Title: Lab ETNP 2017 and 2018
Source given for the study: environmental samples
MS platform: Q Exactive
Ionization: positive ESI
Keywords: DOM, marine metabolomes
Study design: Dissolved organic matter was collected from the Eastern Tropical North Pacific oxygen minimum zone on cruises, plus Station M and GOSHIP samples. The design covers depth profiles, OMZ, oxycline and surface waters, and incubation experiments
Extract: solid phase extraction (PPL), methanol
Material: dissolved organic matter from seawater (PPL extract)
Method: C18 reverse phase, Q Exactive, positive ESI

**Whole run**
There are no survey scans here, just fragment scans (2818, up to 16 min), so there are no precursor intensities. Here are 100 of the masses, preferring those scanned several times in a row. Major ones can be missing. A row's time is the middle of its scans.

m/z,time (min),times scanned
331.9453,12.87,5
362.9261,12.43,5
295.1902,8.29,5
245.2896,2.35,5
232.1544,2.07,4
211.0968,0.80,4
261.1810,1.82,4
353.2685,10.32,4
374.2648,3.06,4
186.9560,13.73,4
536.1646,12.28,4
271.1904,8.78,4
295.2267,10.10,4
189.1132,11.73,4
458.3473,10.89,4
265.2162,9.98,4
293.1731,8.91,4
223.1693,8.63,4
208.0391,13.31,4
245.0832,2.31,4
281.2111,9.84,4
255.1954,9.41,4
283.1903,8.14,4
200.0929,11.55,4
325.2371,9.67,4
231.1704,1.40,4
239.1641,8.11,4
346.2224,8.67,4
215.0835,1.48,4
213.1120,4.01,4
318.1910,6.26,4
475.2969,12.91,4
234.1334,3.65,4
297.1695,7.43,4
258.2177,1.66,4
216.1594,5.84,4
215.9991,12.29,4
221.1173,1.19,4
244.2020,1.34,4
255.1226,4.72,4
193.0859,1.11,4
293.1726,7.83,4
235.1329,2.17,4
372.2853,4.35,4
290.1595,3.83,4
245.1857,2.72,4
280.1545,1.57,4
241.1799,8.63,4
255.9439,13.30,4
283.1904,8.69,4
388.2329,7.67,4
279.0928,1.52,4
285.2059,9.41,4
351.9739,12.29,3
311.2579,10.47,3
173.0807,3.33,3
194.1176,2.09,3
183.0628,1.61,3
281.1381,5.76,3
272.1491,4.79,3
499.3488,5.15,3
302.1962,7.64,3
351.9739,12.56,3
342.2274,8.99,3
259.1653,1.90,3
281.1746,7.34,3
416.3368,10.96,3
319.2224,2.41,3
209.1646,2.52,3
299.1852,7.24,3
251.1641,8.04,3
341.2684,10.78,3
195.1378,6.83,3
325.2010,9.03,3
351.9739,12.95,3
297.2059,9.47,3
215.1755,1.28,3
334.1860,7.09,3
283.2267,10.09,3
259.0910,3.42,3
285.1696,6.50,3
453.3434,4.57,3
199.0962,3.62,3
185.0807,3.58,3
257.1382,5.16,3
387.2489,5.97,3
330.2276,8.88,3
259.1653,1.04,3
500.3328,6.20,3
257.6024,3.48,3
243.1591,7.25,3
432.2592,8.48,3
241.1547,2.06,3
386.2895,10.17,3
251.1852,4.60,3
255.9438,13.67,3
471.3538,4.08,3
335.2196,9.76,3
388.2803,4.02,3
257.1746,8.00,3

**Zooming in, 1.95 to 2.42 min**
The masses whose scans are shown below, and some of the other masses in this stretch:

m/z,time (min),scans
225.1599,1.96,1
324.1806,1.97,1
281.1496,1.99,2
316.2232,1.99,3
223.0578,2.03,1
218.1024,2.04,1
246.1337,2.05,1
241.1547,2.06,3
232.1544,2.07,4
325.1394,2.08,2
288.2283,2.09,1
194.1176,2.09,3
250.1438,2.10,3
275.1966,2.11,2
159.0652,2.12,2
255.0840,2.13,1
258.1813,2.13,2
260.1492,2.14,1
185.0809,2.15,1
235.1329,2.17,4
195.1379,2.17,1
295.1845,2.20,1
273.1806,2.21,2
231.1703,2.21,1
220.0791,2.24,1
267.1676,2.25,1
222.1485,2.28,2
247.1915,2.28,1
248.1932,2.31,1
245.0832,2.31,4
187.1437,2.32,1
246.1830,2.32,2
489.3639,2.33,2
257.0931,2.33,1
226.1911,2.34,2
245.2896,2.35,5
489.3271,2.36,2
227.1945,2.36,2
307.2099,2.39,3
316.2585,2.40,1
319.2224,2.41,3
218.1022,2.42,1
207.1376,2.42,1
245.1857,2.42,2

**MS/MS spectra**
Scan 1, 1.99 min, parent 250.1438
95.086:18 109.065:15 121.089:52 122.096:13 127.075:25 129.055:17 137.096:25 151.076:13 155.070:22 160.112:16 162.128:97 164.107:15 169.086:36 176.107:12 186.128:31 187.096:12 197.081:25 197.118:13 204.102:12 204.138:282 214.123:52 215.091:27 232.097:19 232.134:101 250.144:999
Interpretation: Ion formula C14H20NO3+; adduct and structure open.
Assigned peaks: 95.086 = C7H11+; 109.065 = C7H9O+; 122.096 = C8H12N+; 127.075 = C7H11O2+; 129.055 = C6H9O3+; 151.076 = C9H11O2+ (C5H9NO lost); 155.070 = C8H11O3+ (C6H9N lost); 160.112 = C11H14N+ (C3H6O3 lost); 162.128 = C11H16N+ (C3H4O3 lost); 164.107 = C10H14NO+ (C4H6O2 lost); 169.086 = C9H13O3+ (C5H7N lost); 176.107 = C11H14NO+ (C3H6O2 lost); 186.128 = C13H16N+ (CH2O2 + H2O lost); 197.118 = C11H17O3+ (C3H3N lost); 204.102 = C12H14NO2+ (C2H6O lost); 204.138 = C13H18NO+ (CH2O2 lost); 214.123 = C14H16NO+ (2 H2O lost); 232.134 = C14H18NO2+ (H2O lost); 250.144 = precursor

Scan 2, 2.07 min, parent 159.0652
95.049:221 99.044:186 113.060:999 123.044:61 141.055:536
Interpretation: Ion C7H11O4+, likely [M+H]+ of C7H10O4; structure open.
Assigned peaks: 95.049 = C6H7O+ (CH2O2 + H2O lost); 99.044 = C5H7O2+ (C2H4O2 lost); 113.060 = C6H9O2+ (CH2O2 lost); 123.044 = C7H7O2+ (2 H2O lost); 141.055 = C7H9O3+ (H2O lost)

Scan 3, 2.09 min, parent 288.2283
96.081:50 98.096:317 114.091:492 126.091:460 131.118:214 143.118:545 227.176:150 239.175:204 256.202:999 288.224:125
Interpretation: Neutral losses: CH4O to 256.202. Fragments with one fitting formula: 143.118 C7H15N2O+, 131.118 C6H15N2O+, 126.091 C7H12NO+, 114.091 C6H12NO+, 98.096 C6H12N+, 96.081 C6H10N+. Tentative formulas, best first: C14H30N3O3+, score 0.38.

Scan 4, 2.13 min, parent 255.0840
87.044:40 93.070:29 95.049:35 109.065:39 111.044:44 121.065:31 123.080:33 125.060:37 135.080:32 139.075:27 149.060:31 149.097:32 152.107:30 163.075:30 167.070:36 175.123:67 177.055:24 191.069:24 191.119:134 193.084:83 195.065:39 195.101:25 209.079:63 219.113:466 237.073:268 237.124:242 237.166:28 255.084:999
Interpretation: Neutral losses: H2O to 237.073, CH2O2 to 209.079. Fragments with one fitting formula: 125.060 C7H9O2+, 111.044 C6H7O2+, 109.065 C7H9O+, 95.049 C6H7O+, 93.070 C7H9+, 87.044 C4H7O2+.

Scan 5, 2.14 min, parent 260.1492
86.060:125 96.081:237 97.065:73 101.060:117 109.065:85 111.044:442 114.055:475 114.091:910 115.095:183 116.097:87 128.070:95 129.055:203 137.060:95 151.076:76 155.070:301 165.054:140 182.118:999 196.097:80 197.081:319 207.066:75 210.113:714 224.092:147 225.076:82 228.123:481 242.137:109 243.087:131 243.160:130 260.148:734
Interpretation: Ion formula C12H22NO5+; adduct and structure open. Likely class: Fatty Acyls.
Assigned peaks: 86.060 = C4H8NO+; 96.081 = C6H10N+; 97.065 = C6H9O+; 101.060 = C5H9O2+; 109.065 = C7H9O+; 111.044 = C6H7O2+; 114.055 = C5H8NO2+; 114.091 = C6H12NO+; 128.070 = C6H10NO2+; 129.055 = C6H9O3+; 137.060 = C8H9O2+; 151.076 = C9H11O2+; 155.070 = C8H11O3+; 165.054 = C9H9O3+; 182.118 = C10H16NO2+ (C2H6O3 lost); 196.097 = C10H14NO3+; 197.081 = C10H13O4+; 210.113 = C11H16NO3+; 228.123 = C11H18NO4+ (CH4O lost); 260.148 = precursor

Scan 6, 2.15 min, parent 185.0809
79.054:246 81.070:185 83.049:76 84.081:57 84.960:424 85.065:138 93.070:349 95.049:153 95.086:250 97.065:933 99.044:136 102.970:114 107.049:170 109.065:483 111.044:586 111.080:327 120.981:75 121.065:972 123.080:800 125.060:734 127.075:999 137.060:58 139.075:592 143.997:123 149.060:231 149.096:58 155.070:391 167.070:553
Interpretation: Ion C9H13O4+, likely [M+H]+ of C9H12O4; structure open.
Assigned peaks: 79.054 = C6H7+; 81.070 = C6H9+; 83.049 = C5H7O+; 85.065 = C5H9O+; 93.070 = C7H9+ (C2H4O4 lost); 95.049 = C6H7O+ (C3H6O3 lost); 95.086 = C7H11+ (C2H2O4 lost); 97.065 = C6H9O+ (C3H4O3 lost); 99.044 = C5H7O2+ (C4H6O2 lost); 107.049 = C7H7O+ (C2H6O3 lost); 109.065 = C7H9O+ (C2H4O3 lost); 111.044 = C6H7O2+ (C3H6O2 lost); 111.080 = C7H11O+ (C2H2O3 lost); 121.065 = C8H9O+ (CH2O2 + H2O lost); 125.060 = C7H9O2+ (C2H4O2 lost); 127.075 = C7H11O2+ (C2H2O2 lost); 137.060 = C8H9O2+ (CH4O2 lost); 139.075 = C8H11O2+ (CH2O2 lost); 149.060 = C9H9O2+ (2 H2O lost); 155.070 = C8H11O3+ (CH2O lost); 167.070 = C9H11O3+ (H2O lost)

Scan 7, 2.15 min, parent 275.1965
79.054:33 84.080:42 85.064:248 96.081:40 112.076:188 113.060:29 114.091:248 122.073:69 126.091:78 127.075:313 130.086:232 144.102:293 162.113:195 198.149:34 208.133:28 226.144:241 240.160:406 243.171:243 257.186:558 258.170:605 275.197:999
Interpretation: Ion C13H27N2O4+, likely [M+H]+ of C13H26N2O4; structure open.
Assigned peaks: 79.054 = C6H7+; 84.080 = C5H10N+; 85.064 = C5H9O+; 96.081 = C6H10N+; 112.076 = C6H10NO+; 113.060 = C6H9O2+; 114.091 = C6H12NO+; 122.073 = C8H10O+•; 126.091 = C7H12NO+; 127.075 = C7H11O2+; 130.086 = C6H12NO2+; 144.102 = C7H14NO2+; 162.113 = C7H16NO3+; 198.149 = C11H20NO2+ (C2H7NO2 lost); 208.133 = C12H18NO2+; 226.144 = C12H20NO3+; 240.160 = C13H22NO3+ (H2O + NH3 lost); 243.171 = C12H23N2O3+ (CH4O lost); 257.186 = C13H25N2O3+ (H2O lost); 258.170 = C13H24NO4+ (NH3 lost); 275.197 = precursor

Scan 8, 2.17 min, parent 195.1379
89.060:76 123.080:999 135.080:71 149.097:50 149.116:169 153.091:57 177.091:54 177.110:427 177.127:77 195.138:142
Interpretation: Ion C12H19O2+, likely [M+H]+ of C12H18O2; structure open.
Assigned peaks: 135.080 = C9H11O+ (C3H8O lost); 153.091 = C9H13O2+ (C3H6 lost); 177.127 = C12H17O+ (H2O lost); 195.138 = precursor

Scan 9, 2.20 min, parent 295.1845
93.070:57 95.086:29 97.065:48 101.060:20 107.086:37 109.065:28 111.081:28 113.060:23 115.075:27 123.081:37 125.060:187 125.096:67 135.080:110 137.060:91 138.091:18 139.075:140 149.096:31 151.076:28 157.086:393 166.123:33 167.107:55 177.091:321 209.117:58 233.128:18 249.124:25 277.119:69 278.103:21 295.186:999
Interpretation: Fragments with one fitting formula: 166.123 C10H16NO+, 149.096 C10H13O+, 135.080 C9H11O+, 125.096 C8H13O+, 115.075 C6H11O2+, 111.081 C7H11O+, 109.065 C7H9O+, 107.086 C8H11+, 101.060 C5H9O2+, 97.065 C6H9O+, 95.086 C7H11+, 93.070 C7H9+.

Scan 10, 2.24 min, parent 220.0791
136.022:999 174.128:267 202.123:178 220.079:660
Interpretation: Tentative formulas, best first: C12H14NOS+, score 0.87. Top candidate: [M+H]+ of C12H13NOS.

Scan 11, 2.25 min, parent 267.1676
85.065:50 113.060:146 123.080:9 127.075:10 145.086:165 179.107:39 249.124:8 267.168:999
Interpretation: Ion C12H24N2NaO3+, likely [M+Na]+ of C12H24N2O3; structure open. Another ion of the same compound would help confirm this.
Assigned peaks: 85.065 = C5H9O+; 113.060 = C6H9O2+; 127.075 = C7H11O2+; 145.086 = C7H13O3+; 179.107 = C11H15O2+; 267.168 = precursor

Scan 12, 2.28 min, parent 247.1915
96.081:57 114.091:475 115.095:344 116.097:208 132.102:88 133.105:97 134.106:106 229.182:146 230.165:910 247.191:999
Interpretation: Neutral losses: NH3 to 230.165, H2O to 229.182. Fragments with one fitting formula: 96.081 C6H10N+.

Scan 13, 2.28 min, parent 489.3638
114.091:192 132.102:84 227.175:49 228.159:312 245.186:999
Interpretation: Comes out with scan 11, and together they fit one molecule, C12H24N2O3, as [M+Na]+ there and [2M+H]+ here. The ion is then C24H49N4O6+.
Assigned peaks: 114.091 = C6H12NO+; 132.102 = C6H14NO2+; 227.175 = C12H23N2O2+; 228.159 = C12H22NO3+; 245.186 = C12H25N2O3+

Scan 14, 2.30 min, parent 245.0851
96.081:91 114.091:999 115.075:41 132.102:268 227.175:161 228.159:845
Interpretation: Not annotated.

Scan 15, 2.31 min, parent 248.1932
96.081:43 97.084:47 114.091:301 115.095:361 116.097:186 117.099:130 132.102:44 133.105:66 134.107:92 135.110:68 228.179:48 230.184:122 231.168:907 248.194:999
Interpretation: Neutral losses: NH3 to 231.168.

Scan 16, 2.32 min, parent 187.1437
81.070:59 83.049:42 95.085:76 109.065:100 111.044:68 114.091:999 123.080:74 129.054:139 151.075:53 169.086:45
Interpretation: Ion C9H19N2O2+, likely [M+H]+ of C9H18N2O2; structure open.
Assigned peaks: 81.070 = C6H9+; 83.049 = C5H7O+; 95.085 = C7H11+ (C2H8N2O2 lost); 109.065 = C7H9O+; 114.091 = C6H12NO+ (C3H7NO lost)

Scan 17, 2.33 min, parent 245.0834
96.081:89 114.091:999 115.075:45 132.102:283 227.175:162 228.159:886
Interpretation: No confident match or formula.

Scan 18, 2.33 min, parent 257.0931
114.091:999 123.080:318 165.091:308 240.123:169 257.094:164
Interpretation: Fragments with one fitting formula: 165.091 C10H13O2+.

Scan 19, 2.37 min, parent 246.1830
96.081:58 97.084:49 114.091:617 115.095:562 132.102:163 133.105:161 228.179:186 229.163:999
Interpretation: Fragments with one fitting formula: 132.102 C6H14NO2+, 114.091 C6H12NO+, 96.081 C6H10N+.

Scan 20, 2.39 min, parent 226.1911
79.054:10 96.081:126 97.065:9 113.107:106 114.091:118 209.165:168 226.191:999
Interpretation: Ion C12H24N3O+, likely [M+H]+ of C12H23N3O; structure open.
Assigned peaks: 79.054 = C6H7+; 96.081 = C6H10N+; 97.065 = C6H9O+; 113.107 = C6H13N2+; 114.091 = C6H12NO+; 209.165 = C12H21N2O+ (NH3 lost); 226.191 = precursor

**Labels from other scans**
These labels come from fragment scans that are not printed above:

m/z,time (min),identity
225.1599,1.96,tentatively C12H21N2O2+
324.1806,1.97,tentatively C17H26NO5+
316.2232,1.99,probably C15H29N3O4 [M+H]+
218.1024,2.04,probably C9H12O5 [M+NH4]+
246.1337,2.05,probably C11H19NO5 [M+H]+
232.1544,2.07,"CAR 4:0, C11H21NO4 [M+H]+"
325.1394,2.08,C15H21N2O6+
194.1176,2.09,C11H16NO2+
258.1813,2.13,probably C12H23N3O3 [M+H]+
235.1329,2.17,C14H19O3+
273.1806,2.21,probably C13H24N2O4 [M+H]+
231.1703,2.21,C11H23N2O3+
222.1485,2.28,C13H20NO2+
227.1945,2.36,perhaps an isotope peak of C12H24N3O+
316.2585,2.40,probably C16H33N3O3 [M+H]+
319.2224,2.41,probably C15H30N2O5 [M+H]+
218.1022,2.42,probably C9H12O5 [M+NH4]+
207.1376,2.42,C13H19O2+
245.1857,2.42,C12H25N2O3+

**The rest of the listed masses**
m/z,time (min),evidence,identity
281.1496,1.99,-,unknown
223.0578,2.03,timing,probably [M+Na]+ of the molecule that gives 218.1024 (C9H12O5)
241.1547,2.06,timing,probably [M+H-NH3]+ of the molecule that gives 258.1813 (C12H23N3O3)
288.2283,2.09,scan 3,unknown
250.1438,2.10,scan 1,C14H20NO3+
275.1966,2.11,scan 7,probably C13H26N2O4 [M+H]+
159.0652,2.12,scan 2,probably C7H10O4 [M+H]+
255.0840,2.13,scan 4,unknown
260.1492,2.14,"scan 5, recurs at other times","C12H22NO5+ (perhaps background, or a peak's tail)"
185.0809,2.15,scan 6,probably C9H12O4 [M+H]+
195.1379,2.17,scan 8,probably C12H18O2 [M+H]+
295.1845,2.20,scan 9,unknown
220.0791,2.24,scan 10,unknown
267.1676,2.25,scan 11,probably C12H24N2O3 [M+Na]+
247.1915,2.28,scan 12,unknown
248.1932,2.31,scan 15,unknown
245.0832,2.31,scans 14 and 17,unknown
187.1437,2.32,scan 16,probably C9H18N2O2 [M+H]+
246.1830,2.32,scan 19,unknown
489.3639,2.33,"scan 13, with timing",probably [2M+H]+ of the molecule that gives 267.1676 (C12H24N2O3)
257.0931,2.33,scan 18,unknown
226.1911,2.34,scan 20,probably C12H23N3O [M+H]+
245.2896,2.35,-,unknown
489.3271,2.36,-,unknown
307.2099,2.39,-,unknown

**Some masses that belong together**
- At 2.04 min, 2 masses probably come from one molecule, C9H12O5: 218.1024 [M+NH4]+ and 223.0578 [M+Na]+.
- At 2.13 min, 2 masses probably come from one molecule, C12H23N3O3: 258.1813 [M+H]+ and 241.1547 [M+H-NH3]+.
- At 2.25 min, 2 masses probably come from one molecule, C12H24N2O3: 267.1676 [M+Na]+ and 489.3639 [2M+H]+.